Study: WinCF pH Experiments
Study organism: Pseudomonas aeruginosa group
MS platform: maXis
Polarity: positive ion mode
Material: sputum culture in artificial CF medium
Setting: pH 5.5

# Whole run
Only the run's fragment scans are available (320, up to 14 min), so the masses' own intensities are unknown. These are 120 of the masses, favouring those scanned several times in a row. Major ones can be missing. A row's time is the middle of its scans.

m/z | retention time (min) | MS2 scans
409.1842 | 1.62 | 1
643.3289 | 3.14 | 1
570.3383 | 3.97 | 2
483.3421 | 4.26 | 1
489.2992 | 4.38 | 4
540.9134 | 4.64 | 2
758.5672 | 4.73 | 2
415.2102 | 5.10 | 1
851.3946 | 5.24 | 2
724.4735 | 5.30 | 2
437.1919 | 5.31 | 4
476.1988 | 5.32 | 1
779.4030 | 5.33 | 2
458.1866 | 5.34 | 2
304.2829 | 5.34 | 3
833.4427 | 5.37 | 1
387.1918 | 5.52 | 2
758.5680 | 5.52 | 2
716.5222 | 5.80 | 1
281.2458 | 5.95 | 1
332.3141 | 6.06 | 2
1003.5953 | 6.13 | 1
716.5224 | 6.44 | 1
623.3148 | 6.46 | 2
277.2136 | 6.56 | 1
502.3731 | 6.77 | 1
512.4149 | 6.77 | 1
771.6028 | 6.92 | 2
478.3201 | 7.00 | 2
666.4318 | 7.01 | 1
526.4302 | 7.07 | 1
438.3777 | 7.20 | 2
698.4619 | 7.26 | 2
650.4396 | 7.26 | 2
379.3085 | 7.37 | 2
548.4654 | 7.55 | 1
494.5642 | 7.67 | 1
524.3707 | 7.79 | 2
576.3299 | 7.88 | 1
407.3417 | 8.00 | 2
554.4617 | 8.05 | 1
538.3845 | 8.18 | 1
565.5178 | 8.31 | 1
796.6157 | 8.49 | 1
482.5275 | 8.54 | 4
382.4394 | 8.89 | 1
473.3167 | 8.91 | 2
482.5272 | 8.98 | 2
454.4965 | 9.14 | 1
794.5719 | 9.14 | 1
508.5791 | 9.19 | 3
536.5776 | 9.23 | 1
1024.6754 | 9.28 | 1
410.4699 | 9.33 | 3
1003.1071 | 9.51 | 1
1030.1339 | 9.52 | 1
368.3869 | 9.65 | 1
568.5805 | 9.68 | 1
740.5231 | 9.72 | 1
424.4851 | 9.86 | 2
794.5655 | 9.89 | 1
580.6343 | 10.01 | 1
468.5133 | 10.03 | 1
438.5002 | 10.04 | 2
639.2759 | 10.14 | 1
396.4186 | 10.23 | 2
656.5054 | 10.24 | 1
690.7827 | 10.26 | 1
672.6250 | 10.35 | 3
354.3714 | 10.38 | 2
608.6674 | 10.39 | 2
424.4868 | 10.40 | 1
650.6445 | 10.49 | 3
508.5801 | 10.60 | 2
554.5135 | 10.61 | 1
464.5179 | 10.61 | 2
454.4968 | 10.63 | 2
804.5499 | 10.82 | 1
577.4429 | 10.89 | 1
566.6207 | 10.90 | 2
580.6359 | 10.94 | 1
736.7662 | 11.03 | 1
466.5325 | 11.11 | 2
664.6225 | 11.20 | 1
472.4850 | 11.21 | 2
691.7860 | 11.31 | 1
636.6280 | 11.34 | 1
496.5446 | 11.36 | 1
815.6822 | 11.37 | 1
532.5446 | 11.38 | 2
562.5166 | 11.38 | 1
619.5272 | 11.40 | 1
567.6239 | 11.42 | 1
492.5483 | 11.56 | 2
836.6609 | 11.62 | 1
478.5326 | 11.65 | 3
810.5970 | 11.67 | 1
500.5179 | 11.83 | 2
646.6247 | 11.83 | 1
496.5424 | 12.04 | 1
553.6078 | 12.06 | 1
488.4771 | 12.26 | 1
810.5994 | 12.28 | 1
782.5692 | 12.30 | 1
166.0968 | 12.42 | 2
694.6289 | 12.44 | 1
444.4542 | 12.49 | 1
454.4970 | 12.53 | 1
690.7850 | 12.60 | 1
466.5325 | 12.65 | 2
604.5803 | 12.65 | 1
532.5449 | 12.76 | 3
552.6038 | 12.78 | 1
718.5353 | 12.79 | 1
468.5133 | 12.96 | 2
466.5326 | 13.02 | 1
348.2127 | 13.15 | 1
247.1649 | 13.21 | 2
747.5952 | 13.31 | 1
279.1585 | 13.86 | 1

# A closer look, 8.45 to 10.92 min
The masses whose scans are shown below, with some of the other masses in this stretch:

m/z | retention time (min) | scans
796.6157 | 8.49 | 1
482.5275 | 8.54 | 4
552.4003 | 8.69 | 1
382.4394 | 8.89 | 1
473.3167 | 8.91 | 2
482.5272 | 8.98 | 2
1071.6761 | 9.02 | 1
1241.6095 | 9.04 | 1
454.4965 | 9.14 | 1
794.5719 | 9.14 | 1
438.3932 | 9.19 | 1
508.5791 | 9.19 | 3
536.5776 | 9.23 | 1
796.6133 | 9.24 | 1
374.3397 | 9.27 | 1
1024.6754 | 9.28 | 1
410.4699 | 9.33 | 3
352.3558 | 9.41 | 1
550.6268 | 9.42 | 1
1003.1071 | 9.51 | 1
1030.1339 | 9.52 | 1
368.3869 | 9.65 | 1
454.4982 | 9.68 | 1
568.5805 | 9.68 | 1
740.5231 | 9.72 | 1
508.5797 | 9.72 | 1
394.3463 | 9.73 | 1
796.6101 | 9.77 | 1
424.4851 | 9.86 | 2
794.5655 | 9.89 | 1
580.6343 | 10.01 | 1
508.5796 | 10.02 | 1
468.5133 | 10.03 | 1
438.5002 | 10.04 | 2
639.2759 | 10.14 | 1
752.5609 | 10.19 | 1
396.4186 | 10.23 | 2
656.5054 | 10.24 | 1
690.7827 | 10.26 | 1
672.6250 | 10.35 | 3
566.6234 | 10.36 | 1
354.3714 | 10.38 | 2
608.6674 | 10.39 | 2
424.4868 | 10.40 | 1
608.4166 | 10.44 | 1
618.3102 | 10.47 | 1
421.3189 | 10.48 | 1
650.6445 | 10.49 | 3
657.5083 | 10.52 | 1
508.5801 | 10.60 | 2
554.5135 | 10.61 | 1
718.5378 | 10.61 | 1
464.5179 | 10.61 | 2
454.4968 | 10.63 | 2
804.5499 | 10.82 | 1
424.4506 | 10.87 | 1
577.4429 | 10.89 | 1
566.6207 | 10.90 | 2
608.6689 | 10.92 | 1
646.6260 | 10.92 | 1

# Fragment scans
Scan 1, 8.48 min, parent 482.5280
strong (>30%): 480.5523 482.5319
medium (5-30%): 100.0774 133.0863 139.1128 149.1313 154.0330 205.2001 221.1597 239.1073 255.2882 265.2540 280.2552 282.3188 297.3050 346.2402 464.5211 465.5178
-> By mass alone: 133.0863 C6H13O3+.

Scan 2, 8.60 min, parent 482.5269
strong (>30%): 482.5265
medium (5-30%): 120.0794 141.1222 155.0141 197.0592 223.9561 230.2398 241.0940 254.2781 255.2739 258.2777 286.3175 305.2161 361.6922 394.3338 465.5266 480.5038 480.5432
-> Ion formula probably C32H68NO+. A better scan would help confirm this.

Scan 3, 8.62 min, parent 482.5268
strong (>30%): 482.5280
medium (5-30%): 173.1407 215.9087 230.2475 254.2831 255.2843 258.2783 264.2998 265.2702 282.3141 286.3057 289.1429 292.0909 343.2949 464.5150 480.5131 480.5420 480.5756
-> The ion is C32H68NO+. A better scan would help confirm this.

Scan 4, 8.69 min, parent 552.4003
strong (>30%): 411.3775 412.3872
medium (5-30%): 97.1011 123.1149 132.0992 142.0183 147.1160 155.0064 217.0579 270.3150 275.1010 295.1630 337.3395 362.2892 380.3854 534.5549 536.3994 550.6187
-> The ion is C28H59NO7P+. A better scan would help confirm this.

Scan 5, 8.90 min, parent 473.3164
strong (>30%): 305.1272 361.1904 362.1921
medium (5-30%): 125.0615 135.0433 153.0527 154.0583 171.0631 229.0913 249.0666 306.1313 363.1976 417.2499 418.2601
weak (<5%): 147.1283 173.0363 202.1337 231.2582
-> Ion formula probably C31H41N2O2+. This ion alone may not settle the call. (p = 0.60).
Peaks:
- m/z 135.0433 C8H7O2+
- m/z 249.0666 C15H9N2O2+
- m/z 305.1272 C19H17N2O2+
- m/z 361.1904 C23H25N2O2+

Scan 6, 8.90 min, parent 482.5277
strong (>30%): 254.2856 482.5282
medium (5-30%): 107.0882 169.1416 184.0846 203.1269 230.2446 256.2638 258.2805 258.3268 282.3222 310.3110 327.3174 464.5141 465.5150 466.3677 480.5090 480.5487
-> The ion is C32H68NO+. A better scan would help confirm this.

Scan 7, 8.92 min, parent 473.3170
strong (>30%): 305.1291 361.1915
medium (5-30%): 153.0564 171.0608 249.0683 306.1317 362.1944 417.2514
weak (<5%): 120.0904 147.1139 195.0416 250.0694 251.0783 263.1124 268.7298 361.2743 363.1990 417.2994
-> Ion formula probably C31H41N2O2+. This ion alone may not settle the call. (p = 0.61).
Peaks:
- m/z 305.1291 C19H17N2O2+
- m/z 361.1915 C23H25N2O2+
- m/z 417.2514 C27H33N2O2+

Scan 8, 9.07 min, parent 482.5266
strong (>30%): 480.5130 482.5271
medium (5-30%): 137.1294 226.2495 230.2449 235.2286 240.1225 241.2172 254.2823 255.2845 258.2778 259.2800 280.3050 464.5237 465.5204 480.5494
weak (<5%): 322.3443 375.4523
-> The ion is C32H68NO+. A better scan would help confirm this.

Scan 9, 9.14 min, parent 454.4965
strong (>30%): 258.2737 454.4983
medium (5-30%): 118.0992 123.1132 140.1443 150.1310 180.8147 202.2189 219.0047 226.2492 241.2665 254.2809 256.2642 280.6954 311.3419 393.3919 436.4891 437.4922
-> Ion formula probably C30H64NO+. A better scan would help confirm this.

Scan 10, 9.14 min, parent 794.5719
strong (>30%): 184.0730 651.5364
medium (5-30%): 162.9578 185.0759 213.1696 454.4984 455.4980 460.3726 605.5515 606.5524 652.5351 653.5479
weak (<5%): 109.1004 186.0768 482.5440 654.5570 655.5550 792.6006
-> The ion is C45H81NO8P+. (p = 0.97). Class: Glycerophospholipids.
Peaks:
- m/z 109.1004 C8H13+
- m/z 454.4984 C30H64NO+
- m/z 605.5515 C39H73O4+
- m/z 651.5364 C43H71O4+
- m/z 654.5570 C39H77NO4P+

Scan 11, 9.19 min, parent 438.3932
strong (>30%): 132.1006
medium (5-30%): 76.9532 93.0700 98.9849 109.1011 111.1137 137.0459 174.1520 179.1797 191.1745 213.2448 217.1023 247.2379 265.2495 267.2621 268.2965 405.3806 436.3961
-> Ion formula probably C27H52NO3+.

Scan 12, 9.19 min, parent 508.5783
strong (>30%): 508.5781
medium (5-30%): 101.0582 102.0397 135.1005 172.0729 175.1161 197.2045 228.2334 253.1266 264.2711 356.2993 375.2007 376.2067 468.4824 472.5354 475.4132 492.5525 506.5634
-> Ion formula probably C35H74N+. A better scan would help confirm this.

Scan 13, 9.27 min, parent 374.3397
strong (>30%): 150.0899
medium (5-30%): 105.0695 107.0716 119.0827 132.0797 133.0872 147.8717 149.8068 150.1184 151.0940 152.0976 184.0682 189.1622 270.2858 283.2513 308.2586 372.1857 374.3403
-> Ion formula probably C25H44NO+. A better scan would help confirm this.

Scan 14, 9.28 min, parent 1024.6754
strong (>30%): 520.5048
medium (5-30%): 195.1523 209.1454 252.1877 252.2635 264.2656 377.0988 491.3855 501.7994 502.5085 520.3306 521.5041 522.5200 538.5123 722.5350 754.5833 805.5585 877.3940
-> C52H98NO18+; most likely C52H97NO18 as [M+H]+. No structure assigned. Much of the strong signal is not assigned to this ion.

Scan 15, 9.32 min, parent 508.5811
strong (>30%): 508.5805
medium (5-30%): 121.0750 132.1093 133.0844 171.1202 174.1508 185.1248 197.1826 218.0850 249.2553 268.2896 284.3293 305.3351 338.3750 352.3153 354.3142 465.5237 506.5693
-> Ion formula probably C35H74N+.

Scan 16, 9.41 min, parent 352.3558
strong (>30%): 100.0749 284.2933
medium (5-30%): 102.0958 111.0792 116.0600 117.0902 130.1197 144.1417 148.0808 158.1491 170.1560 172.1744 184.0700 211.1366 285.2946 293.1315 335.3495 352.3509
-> Ion formula probably C23H46NO+. (p = 0.54).
Peaks:
- m/z 100.0749 C5H10NO+
- m/z 111.0792 C7H11O+
- m/z 284.2933 C18H38NO+

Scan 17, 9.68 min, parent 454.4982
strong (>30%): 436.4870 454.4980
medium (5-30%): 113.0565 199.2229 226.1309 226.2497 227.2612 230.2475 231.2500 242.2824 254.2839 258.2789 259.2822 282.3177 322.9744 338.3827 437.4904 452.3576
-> Ion formula probably C30H64NO+.

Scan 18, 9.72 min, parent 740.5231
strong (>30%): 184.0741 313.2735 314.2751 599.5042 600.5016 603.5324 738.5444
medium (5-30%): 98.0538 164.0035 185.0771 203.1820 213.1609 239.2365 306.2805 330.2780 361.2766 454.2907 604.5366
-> The ion is C41H75NO8P+. (p = 0.99). Class: Glycerophospholipids.
Peaks:
- m/z 239.2365 C16H31O+
- m/z 306.2805 C20H36NO+
- m/z 313.2735 C19H37O3+
- m/z 330.2780 C22H36NO+
- m/z 361.2766 C26H35N+•
- m/z 454.2907 C21H45NO7P+
- m/z 599.5042 C39H67O4+
- m/z 603.5324 C39H71O4+

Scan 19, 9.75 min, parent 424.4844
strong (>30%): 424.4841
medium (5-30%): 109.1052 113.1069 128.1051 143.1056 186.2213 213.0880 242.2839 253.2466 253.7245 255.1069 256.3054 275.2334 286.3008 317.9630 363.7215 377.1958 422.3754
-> Ion formula probably C29H62N+. A better scan would help confirm this.

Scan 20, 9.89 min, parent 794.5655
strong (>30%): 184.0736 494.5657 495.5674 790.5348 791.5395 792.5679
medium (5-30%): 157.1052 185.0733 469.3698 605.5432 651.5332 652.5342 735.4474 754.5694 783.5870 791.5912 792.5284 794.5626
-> Formula only (level 4): ion C45H81NO8P+; adduct uncertain.
Peaks:
- m/z 469.3698 C31H49O3+
- m/z 494.5657 C34H72N+
- m/z 794.5626 C45H81NO8P+ precursor

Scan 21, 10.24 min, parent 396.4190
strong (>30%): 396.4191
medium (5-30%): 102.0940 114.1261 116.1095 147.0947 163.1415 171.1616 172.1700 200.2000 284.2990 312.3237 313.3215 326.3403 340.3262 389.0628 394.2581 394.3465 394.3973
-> Ion formula probably C26H54NO+.

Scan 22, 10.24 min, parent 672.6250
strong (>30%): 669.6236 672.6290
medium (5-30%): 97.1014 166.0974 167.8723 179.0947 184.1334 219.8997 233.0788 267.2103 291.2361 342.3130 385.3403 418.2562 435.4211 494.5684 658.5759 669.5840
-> Ion formula probably C42H83NNaO3+. This ion alone may not settle the call.

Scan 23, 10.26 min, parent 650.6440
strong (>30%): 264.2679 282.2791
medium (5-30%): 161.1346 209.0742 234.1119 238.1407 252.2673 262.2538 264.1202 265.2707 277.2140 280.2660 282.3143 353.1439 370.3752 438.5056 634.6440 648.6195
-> ceramide; Cer 18:1;O2/24:0; C42H83NO3; [M+H]+.
Peaks:
- m/z 252.2673 C17H34N+
- m/z 262.2538 C18H32N+
- m/z 264.2679 C18H34N+
- m/z 282.2791 C18H36NO+
- m/z 282.3143 C19H40N+
- m/z 438.5056 C30H64N+

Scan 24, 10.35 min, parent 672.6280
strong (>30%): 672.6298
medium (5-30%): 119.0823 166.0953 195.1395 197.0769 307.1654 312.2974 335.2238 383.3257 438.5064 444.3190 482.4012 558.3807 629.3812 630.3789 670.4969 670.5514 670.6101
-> Ion formula probably C42H83NNaO3+. This ion alone may not settle the call.

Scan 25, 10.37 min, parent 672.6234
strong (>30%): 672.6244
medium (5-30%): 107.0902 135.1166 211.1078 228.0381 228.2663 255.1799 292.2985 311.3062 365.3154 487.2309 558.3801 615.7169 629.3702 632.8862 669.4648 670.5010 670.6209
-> Ion formula probably C42H83NNaO3+. This ion alone may not settle the call.

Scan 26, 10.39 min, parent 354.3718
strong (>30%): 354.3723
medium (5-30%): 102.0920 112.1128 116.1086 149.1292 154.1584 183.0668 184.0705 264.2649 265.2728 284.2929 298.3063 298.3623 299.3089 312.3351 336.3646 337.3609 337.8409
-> By mass alone: 154.1584 C10H20N+, 112.1128 C7H14N+, 102.0920 C5H12NO+.

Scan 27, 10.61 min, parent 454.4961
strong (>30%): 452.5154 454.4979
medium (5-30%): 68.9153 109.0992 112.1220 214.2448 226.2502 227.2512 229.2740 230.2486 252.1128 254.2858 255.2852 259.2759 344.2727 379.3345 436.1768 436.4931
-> The ion is C30H64NO+. A better scan would help confirm this.

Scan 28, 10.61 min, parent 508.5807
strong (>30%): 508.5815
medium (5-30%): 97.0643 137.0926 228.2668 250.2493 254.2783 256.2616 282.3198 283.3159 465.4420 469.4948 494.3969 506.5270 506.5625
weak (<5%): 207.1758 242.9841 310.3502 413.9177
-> Ion formula probably C35H74N+.

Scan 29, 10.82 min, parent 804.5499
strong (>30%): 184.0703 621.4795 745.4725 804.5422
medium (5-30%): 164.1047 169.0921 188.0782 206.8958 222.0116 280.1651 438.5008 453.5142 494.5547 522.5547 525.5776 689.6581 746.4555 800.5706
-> Ion formula probably C44H80NNaO8P+. This ion alone may not settle the call. (p = 0.79).
Peaks:
- m/z 164.1047 C8H15NNaO+
- m/z 438.5008 C30H64N+
- m/z 745.4725 C41H71NaO8P+
- m/z 804.5422 C44H80NNaO8P+ precursor

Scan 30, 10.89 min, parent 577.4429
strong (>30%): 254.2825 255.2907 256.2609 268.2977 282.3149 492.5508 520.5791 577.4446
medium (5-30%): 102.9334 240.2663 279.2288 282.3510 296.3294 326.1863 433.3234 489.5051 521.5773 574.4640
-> Unassigned.

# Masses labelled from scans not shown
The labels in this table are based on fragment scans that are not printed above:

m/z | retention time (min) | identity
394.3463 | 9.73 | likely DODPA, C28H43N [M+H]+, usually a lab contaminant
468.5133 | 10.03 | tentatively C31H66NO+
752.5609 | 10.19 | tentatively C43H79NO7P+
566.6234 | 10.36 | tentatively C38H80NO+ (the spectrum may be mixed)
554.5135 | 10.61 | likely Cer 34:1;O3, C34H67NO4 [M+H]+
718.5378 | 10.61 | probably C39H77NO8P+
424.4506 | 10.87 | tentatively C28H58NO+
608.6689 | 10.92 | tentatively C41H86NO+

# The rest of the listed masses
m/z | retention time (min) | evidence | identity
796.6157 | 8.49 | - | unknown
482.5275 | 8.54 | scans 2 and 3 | tentatively C32H68NO+
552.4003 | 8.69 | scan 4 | probably C28H59NO7P+
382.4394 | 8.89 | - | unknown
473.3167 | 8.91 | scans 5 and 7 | tentatively C31H41N2O2+
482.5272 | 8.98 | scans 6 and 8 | probably C32H68NO+
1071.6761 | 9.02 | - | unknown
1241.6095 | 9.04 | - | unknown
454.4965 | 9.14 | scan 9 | tentatively C30H64NO+
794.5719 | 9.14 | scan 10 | C45H81NO8P+
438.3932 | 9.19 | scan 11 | tentatively C27H52NO3+
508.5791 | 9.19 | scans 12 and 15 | tentatively C35H74N+
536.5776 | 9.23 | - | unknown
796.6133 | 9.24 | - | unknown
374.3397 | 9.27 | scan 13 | tentatively C25H44NO+
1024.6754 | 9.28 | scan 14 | probably C52H97NO18 [M+H]+ (the spectrum may be mixed)
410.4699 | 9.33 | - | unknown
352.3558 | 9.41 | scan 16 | tentatively C23H46NO+
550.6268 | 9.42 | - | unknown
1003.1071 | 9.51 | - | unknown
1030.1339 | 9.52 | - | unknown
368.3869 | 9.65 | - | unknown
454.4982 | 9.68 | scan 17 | tentatively C30H64NO+
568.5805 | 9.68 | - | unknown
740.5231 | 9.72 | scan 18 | C41H75NO8P+
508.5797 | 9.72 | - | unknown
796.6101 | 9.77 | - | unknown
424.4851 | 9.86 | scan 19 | tentatively C29H62N+
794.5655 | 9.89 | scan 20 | C45H81NO8P+
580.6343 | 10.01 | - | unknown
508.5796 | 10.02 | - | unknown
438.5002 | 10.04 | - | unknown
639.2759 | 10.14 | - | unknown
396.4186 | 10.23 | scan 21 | tentatively C26H54NO+
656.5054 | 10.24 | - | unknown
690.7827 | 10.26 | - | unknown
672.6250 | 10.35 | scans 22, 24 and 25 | tentatively C42H83NNaO3+
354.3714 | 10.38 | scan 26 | unknown
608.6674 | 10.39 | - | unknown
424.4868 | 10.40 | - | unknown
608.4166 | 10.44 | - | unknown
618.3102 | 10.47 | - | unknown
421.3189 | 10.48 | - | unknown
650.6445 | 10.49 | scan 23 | Cer 18:1;O2/24:0, C42H83NO3 [M+H]+
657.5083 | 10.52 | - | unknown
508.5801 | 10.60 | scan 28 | tentatively C35H74N+
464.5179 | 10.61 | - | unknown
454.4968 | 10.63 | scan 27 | probably C30H64NO+
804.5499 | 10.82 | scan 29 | tentatively C44H80NNaO8P+
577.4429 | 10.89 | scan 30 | unknown
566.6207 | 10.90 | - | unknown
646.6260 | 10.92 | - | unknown